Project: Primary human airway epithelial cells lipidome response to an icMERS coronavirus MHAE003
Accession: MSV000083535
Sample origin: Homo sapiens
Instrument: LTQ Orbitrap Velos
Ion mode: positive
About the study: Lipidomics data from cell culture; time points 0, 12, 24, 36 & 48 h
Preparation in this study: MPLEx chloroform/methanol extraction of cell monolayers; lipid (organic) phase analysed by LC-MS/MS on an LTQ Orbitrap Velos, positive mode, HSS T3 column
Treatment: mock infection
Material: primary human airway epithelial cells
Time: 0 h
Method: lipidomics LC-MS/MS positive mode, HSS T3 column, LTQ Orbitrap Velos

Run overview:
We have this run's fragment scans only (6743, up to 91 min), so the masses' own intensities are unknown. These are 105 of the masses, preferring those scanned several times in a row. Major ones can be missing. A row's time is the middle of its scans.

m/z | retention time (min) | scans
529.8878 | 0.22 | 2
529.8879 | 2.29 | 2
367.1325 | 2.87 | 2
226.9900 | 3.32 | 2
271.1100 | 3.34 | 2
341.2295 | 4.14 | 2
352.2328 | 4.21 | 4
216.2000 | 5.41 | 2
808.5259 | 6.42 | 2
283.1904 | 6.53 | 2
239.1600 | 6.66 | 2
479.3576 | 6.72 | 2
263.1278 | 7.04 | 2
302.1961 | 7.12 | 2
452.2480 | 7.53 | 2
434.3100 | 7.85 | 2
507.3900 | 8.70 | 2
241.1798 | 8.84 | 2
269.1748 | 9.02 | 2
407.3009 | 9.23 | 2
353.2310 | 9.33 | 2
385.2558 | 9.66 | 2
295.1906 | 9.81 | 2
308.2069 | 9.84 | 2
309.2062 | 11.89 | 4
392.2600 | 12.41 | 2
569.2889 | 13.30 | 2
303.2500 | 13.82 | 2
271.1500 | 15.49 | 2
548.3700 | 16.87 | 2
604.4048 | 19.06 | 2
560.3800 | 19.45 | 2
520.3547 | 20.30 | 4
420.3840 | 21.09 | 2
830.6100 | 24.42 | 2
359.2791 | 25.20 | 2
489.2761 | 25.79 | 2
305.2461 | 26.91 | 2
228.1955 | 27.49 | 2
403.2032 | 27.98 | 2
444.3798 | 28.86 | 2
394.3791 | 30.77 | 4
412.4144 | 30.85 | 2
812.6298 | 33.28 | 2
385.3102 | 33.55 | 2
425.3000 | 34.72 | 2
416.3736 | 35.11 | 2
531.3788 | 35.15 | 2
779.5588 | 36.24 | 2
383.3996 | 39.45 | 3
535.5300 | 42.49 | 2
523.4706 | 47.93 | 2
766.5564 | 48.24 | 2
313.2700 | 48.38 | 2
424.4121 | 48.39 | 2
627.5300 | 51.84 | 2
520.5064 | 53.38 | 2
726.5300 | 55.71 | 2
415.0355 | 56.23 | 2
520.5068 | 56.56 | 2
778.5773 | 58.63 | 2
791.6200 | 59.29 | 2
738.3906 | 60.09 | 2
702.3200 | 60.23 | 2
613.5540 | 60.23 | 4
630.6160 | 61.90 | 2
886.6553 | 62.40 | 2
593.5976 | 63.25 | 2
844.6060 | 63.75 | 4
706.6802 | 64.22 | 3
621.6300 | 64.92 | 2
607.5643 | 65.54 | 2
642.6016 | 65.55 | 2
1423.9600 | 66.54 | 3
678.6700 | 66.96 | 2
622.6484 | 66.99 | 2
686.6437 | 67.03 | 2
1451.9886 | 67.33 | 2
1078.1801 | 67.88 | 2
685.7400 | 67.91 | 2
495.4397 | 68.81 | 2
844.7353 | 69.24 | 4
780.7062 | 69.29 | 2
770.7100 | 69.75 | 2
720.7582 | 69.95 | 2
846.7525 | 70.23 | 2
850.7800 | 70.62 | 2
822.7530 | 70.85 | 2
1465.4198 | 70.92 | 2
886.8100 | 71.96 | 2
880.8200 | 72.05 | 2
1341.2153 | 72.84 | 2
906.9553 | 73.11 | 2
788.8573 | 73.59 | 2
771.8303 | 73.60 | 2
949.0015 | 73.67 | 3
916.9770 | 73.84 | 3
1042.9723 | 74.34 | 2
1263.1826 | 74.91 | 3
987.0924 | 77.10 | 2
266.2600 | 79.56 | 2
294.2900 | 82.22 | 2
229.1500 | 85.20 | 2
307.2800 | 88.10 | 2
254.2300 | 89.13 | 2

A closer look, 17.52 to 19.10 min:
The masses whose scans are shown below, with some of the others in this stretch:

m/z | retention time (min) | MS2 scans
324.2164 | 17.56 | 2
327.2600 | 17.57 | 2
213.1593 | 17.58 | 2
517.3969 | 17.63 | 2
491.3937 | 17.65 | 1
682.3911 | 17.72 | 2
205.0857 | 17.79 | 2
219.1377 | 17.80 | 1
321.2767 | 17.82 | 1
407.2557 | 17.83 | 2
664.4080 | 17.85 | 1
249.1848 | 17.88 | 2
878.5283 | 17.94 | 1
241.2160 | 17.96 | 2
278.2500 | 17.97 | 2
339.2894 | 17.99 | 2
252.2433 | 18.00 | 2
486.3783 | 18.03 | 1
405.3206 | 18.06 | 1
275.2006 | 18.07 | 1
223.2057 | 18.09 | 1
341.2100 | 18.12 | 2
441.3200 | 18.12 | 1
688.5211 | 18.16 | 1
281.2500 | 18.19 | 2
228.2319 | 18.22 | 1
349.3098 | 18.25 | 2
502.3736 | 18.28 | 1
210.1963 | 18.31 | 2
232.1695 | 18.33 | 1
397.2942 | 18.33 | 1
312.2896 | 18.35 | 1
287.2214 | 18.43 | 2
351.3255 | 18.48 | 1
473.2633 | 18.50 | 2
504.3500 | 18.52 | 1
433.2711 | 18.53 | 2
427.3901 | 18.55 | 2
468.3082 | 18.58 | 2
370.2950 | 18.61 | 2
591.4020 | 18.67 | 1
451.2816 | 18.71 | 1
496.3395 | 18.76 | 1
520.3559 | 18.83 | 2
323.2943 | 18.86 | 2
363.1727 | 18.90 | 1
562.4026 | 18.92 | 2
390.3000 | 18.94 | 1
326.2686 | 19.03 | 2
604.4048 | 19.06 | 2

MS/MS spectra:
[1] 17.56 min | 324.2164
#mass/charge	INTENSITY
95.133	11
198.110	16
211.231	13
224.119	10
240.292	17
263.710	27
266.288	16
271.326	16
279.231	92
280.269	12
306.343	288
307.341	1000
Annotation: Ion formula probably C18H30NO4+. Some main peaks are unassigned, so the spectrum may be mixed.

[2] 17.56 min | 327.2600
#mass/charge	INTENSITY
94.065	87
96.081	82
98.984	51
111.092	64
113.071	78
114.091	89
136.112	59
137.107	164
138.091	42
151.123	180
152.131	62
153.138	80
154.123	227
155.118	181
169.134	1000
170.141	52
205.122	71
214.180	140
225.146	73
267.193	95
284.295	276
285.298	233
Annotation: Low-mass fragments fit 113.071 C5H9N2O+, 111.092 C6H11N2+, 96.081 C6H10N+, 94.065 C6H8N+.

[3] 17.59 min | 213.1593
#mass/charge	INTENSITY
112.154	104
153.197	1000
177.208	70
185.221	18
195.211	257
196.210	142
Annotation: The ion is C11H21N2O2+. This scan alone may not settle the call. Some main peaks are unassigned, so the spectrum may be mixed.

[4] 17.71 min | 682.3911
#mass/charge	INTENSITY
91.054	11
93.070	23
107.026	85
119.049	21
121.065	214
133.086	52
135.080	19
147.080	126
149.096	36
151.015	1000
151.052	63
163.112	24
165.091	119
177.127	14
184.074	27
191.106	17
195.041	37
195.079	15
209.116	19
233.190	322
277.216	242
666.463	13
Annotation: Candidate ion formulas, none certain: C32H61NO12P+ 0.13.

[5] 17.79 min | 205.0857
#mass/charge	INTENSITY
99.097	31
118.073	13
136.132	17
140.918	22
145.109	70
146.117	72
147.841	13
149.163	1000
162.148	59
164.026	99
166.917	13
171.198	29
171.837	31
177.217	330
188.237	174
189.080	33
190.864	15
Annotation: Ion formula probably C12H13O3+. This scan alone may not settle the call. Some main peaks are unassigned, so the spectrum may be mixed.

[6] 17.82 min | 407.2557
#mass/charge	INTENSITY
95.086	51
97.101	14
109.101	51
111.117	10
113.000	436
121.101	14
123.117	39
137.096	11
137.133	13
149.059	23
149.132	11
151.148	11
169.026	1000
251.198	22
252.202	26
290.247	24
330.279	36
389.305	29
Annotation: C20H40O6P+; most likely C20H39O6P as [M+H]+. No structure assigned. Estimated probability 0.79.
Structure candidates, most likely first:
CCCCCCCCCCCCCCCC(=O)OCC1COP(=O)(OC)O1 as [M+H]+ (in silico) 0.16
CCCCCCCCCCCCCCCC(=O)OCC(O)COP(=O)(O)OC as [M+H-H2O]+ 0.09
other 0.75
Fragment ions:
95.086 = C7H11+
109.101 = C8H13+
113.000 = CH6O4P+
169.026 = C4H10O5P+

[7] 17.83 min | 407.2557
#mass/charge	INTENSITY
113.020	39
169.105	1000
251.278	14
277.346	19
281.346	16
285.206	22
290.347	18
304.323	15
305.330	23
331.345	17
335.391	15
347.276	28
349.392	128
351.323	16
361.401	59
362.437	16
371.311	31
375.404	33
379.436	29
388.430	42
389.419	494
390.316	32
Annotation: Ion formula probably C20H40O6P+. This scan alone may not settle the call. Some main peaks are unassigned, so the spectrum may be mixed.

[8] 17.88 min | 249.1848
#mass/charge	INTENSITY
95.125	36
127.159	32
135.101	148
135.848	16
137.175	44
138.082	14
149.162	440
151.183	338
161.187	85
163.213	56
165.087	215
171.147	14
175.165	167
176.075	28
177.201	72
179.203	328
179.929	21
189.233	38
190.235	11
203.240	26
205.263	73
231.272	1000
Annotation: The ion is C16H25O2+. This scan alone may not settle the call. Some main peaks are unassigned, so the spectrum may be mixed.

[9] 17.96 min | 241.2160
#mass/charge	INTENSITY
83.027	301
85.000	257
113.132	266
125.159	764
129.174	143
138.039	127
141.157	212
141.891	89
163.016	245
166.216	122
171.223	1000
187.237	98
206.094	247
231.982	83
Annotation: The ion is C15H29O2+. This scan alone may not settle the call. Some main peaks are unassigned, so the spectrum may be mixed.

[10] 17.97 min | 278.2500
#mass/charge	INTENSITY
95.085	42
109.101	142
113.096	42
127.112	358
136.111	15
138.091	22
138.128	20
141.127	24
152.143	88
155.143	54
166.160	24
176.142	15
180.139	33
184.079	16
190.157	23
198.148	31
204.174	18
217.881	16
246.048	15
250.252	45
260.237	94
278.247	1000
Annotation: Ion formula probably C18H32NO+. Estimated probability 0.79.
Fragment ions:
95.085 = C7H11+ (loss of C11H21NO)
109.101 = C8H13+ (loss of C10H19NO)
113.096 = C7H13O+ (loss of C11H19N)
127.112 = C8H15O+ (loss of C10H17N)
138.091 = C8H12NO+ (loss of C10H20)
138.128 = C9H16N+ (loss of C9H16O)
141.127 = C9H17O+ (loss of C9H15N)
152.143 = C10H18N+ (loss of C8H14O)
155.143 = C10H19O+ (loss of C8H13N)
180.139 = C11H18NO+ (loss of C7H14)
204.174 = C14H22N+ (loss of C4H10O)
250.252 = C17H32N+ (loss of CO)
260.237 = C18H30N+ (loss of H2O)
278.247 = C18H32NO+ precursor

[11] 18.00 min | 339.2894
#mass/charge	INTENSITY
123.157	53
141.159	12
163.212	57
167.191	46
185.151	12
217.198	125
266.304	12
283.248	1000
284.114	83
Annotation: Ion formula probably C21H39O3+. This scan alone may not settle the call. Some main peaks are unassigned, so the spectrum may be mixed.

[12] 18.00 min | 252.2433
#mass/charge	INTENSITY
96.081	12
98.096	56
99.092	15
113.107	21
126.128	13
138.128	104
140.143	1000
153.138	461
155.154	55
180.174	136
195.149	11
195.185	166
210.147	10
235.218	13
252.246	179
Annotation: C15H30N3+; most likely C15H29N3 as [M+H]+. No structure assigned. Estimated probability 0.98.
Fragment ions:
98.096 = C6H12N+ (loss of C9H18N2)
138.128 = C9H16N+ (loss of C6H14N2)
140.143 = C9H18N+ (loss of C6H12N2)
153.138 = C9H17N2+ (loss of C6H13N)
155.154 = C9H19N2+ (loss of C6H11N)
180.174 = C12H22N+ (loss of C3H8N2)
195.185 = C12H23N2+ (loss of C3H7N)
252.246 = C15H30N3+ precursor

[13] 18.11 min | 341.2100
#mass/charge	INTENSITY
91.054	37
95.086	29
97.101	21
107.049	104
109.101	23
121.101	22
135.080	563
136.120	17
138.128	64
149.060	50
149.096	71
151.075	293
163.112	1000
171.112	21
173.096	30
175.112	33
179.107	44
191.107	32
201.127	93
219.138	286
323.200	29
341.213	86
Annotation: The ion is C22H29O3+. Estimated probability 1.00.
Fragment ions:
107.049 = C7H7O+
135.080 = C9H11O+
149.060 = C9H9O2+ (loss of C13H20O)
149.096 = C10H13O+ (loss of C12H16O2)
151.075 = C9H11O2+ (loss of C13H18O)
163.112 = C11H15O+ (loss of C11H14O2)
179.107 = C11H15O2+ (loss of C11H14O)
201.127 = C14H17O+ (loss of C8H12O2)
219.138 = C14H19O2+ (loss of C8H10O)
341.213 = C22H29O3+ precursor

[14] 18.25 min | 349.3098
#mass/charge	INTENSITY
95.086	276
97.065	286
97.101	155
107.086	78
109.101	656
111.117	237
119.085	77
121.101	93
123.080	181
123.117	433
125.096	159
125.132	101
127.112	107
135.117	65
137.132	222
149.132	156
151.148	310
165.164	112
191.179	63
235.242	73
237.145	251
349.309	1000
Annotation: The ion is C23H41O2+. Estimated probability 0.97.
Fragment ions:
95.086 = C7H11+
97.065 = C6H9O+
97.101 = C7H13+
107.086 = C8H11+
109.101 = C8H13+
111.117 = C8H15+
119.085 = C9H11+
121.101 = C9H13+
123.080 = C8H11O+
123.117 = C9H15+
125.096 = C8H13O+
125.132 = C9H17+
127.112 = C8H15O+
135.117 = C10H15+
137.132 = C10H17+
149.132 = C11H17+
151.148 = C11H19+ (loss of C12H22O2)
165.164 = C12H21+ (loss of C11H20O2)
191.179 = C14H23+ (loss of C9H18O2)
235.242 = C17H31+ (loss of C6H10O2)
349.309 = C23H41O2+ precursor

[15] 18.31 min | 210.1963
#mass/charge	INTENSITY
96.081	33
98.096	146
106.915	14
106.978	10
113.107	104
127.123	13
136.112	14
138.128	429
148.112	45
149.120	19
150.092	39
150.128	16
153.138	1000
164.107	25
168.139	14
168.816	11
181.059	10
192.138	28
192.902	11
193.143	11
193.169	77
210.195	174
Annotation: C12H24N3+; most likely C12H23N3 as [M+H]+. No structure assigned. Estimated probability 0.85.
Fragment ions:
98.096 = C6H12N+ (loss of C6H12N2)
113.107 = C6H13N2+ (loss of C6H11N)
138.128 = C9H16N+ (loss of C3H8N2)
153.138 = C9H17N2+ (loss of C3H7N)
193.169 = C12H21N2+ (loss of NH3)
210.195 = C12H24N3+ precursor

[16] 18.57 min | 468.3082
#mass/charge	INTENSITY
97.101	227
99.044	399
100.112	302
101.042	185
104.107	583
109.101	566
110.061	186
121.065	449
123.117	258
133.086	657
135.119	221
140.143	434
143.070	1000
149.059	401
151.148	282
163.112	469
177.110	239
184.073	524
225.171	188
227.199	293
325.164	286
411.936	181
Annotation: [M+H]+ of LPC 14:0, C22H46NO7P (rule-based lipid annotation).
Fragment ions:
97.101 = C7H13+
99.044 = C5H7O2+
100.112 = C6H14N+
104.107 = C5H14NO+
109.101 = C8H13+
121.065 = C8H9O+
123.117 = C9H15+
133.086 = C6H13O3+
140.143 = C9H18N+
143.070 = C7H11O3+
149.059 = C9H9O2+
151.148 = C11H19+
163.112 = C11H15O+
184.073 = C5H15NO4P+

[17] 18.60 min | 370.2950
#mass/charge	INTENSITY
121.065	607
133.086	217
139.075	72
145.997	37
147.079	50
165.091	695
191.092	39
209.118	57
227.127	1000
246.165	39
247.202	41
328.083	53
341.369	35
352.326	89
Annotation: C21H40NO4+; most likely C21H36O4 as [M+NH4]+. No structure assigned. Estimated probability 0.96. Likely class: Phenol ethers.
Structure candidates for C21H36O4 [M+NH4]+, most likely first:
CCCCCCC(C)(C)c1ccc(OCCOCCOCCO)cc1 0.29
other 0.71
Fragment ions:
121.065 = C8H9O+
139.075 = C8H11O2+
165.091 = C10H13O2+
227.127 = C12H19O4+ (loss of C9H21N)

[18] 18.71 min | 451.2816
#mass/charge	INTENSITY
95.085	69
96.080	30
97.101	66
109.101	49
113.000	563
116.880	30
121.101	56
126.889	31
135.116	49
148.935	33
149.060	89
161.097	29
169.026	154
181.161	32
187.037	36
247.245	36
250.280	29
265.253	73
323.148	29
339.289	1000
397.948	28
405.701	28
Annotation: C22H44O7P+; most likely C22H43O7P as [M+H]+. No structure assigned. Estimated probability 0.90. Likely class: Glycerophospholipids.
Structure candidates for C22H43O7P [M+H]+, most likely first:
CCCCCCCCC=CCCCCCCCC(=O)OCC(O)COP(=O)(O)OC 0.37
CCCCCCCCC=CCCCCCCCC(=O)OC(CO)COP(=O)(O)OC 0.13
other 0.50
Fragment ions:
95.085 = C7H11+
97.101 = C7H13+
109.101 = C8H13+
113.000 = CH6O4P+
121.101 = C9H13+
135.116 = C10H15+
149.060 = C9H9O2+
169.026 = C4H10O5P+
265.253 = C18H33O+ (loss of C4H11O6P)
339.289 = C21H39O3+ (loss of CH5O4P)

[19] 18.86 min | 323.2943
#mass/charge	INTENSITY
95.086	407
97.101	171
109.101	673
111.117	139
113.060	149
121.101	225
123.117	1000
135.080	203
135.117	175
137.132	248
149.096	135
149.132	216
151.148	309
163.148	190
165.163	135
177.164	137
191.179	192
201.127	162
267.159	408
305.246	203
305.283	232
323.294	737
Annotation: The ion is C21H39O2+. Estimated probability 0.99.
Fragment ions:
95.086 = C7H11+
97.101 = C7H13+
109.101 = C8H13+
111.117 = C8H15+
113.060 = C6H9O2+
121.101 = C9H13+
123.117 = C9H15+
135.080 = C9H11O+
135.117 = C10H15+ (loss of C11H24O2)
137.132 = C10H17+ (loss of C11H22O2)
149.096 = C10H13O+
149.132 = C11H17+ (loss of C10H22O2)
151.148 = C11H19+ (loss of C10H20O2)
163.148 = C12H19+ (loss of C9H20O2)
165.163 = C12H21+ (loss of C9H18O2)
177.164 = C13H21+ (loss of C8H18O2)
191.179 = C14H23+ (loss of C7H16O2)
305.283 = C21H37O+ (loss of H2O)
323.294 = C21H39O2+ precursor

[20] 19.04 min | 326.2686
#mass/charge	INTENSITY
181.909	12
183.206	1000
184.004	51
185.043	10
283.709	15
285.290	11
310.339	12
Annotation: Ion formula probably C19H36NO3+. This scan alone may not settle the call. Some main peaks are unassigned, so the spectrum may be mixed.

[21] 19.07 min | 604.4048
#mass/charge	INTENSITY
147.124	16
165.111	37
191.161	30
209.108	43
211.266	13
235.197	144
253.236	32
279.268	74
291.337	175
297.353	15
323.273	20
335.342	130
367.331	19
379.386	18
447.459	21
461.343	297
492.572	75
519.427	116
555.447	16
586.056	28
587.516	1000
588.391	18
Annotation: Ion formula probably C31H58NO10+. This scan alone may not settle the call. Some main peaks are unassigned, so the spectrum may be mixed.

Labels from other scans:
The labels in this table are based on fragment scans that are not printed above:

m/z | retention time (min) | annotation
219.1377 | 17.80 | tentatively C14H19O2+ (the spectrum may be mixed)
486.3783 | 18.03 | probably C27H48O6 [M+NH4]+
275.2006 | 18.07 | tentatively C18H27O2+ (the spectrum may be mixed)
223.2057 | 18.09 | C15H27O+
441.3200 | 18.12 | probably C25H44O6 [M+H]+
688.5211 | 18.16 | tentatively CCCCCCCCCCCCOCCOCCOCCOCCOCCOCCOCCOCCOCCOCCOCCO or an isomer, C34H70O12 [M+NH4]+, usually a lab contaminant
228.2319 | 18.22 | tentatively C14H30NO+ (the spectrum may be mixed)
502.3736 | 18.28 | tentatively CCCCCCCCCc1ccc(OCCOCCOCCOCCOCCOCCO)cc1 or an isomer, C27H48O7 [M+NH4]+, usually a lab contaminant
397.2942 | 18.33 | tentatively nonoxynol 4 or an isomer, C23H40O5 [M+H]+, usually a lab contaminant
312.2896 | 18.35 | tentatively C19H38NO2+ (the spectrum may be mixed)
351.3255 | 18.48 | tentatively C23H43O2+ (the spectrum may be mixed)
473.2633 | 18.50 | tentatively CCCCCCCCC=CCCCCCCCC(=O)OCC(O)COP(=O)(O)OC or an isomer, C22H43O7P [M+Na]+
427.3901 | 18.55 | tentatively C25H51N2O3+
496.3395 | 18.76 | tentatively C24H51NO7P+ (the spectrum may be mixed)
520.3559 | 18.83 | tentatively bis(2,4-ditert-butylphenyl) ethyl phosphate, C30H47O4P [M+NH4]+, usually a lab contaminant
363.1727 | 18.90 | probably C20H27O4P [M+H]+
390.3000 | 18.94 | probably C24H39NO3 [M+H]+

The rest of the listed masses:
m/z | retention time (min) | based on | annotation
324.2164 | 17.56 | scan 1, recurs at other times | tentatively C18H30NO4+ (the spectrum may be mixed) (perhaps background, or a peak's tail)
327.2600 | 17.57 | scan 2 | unlabelled
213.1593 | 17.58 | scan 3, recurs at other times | probably C11H21N2O2+ (the spectrum may be mixed) (perhaps background, or a peak's tail)
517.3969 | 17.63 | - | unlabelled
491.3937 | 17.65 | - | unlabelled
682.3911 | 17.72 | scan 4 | unlabelled
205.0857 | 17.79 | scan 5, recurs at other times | tentatively C12H13O3+ (the spectrum may be mixed) (perhaps background, or a peak's tail)
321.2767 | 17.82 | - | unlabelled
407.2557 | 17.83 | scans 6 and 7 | probably C20H39O6P [M+H]+
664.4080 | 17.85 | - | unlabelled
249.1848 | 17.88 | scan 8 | probably C16H25O2+ (the spectrum may be mixed)
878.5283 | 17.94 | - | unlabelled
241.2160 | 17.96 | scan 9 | probably C15H29O2+ (the spectrum may be mixed)
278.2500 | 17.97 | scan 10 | tentatively C18H32NO+
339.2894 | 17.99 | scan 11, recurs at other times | tentatively C21H39O3+ (the spectrum may be mixed) (perhaps background, or a peak's tail)
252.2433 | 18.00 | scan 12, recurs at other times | probably C15H29N3 [M+H]+ (perhaps background, or a peak's tail)
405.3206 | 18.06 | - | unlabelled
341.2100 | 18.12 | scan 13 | C22H29O3+
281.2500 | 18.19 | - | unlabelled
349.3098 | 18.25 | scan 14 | C23H41O2+
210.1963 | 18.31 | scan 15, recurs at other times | probably C12H23N3 [M+H]+ (perhaps background, or a peak's tail)
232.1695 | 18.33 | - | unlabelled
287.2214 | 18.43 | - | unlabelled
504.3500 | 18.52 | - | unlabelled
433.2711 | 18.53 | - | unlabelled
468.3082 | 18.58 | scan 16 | LPC 14:0, C22H46NO7P [M+H]+
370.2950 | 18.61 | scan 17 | probably C21H36O4 [M+NH4]+
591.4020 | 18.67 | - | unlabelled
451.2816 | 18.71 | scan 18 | probably C22H43O7P [M+H]+
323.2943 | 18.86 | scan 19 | C21H39O2+
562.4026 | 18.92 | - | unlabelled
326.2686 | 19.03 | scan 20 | tentatively C19H36NO3+ (the spectrum may be mixed)
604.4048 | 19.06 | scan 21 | tentatively C31H58NO10+ (the spectrum may be mixed)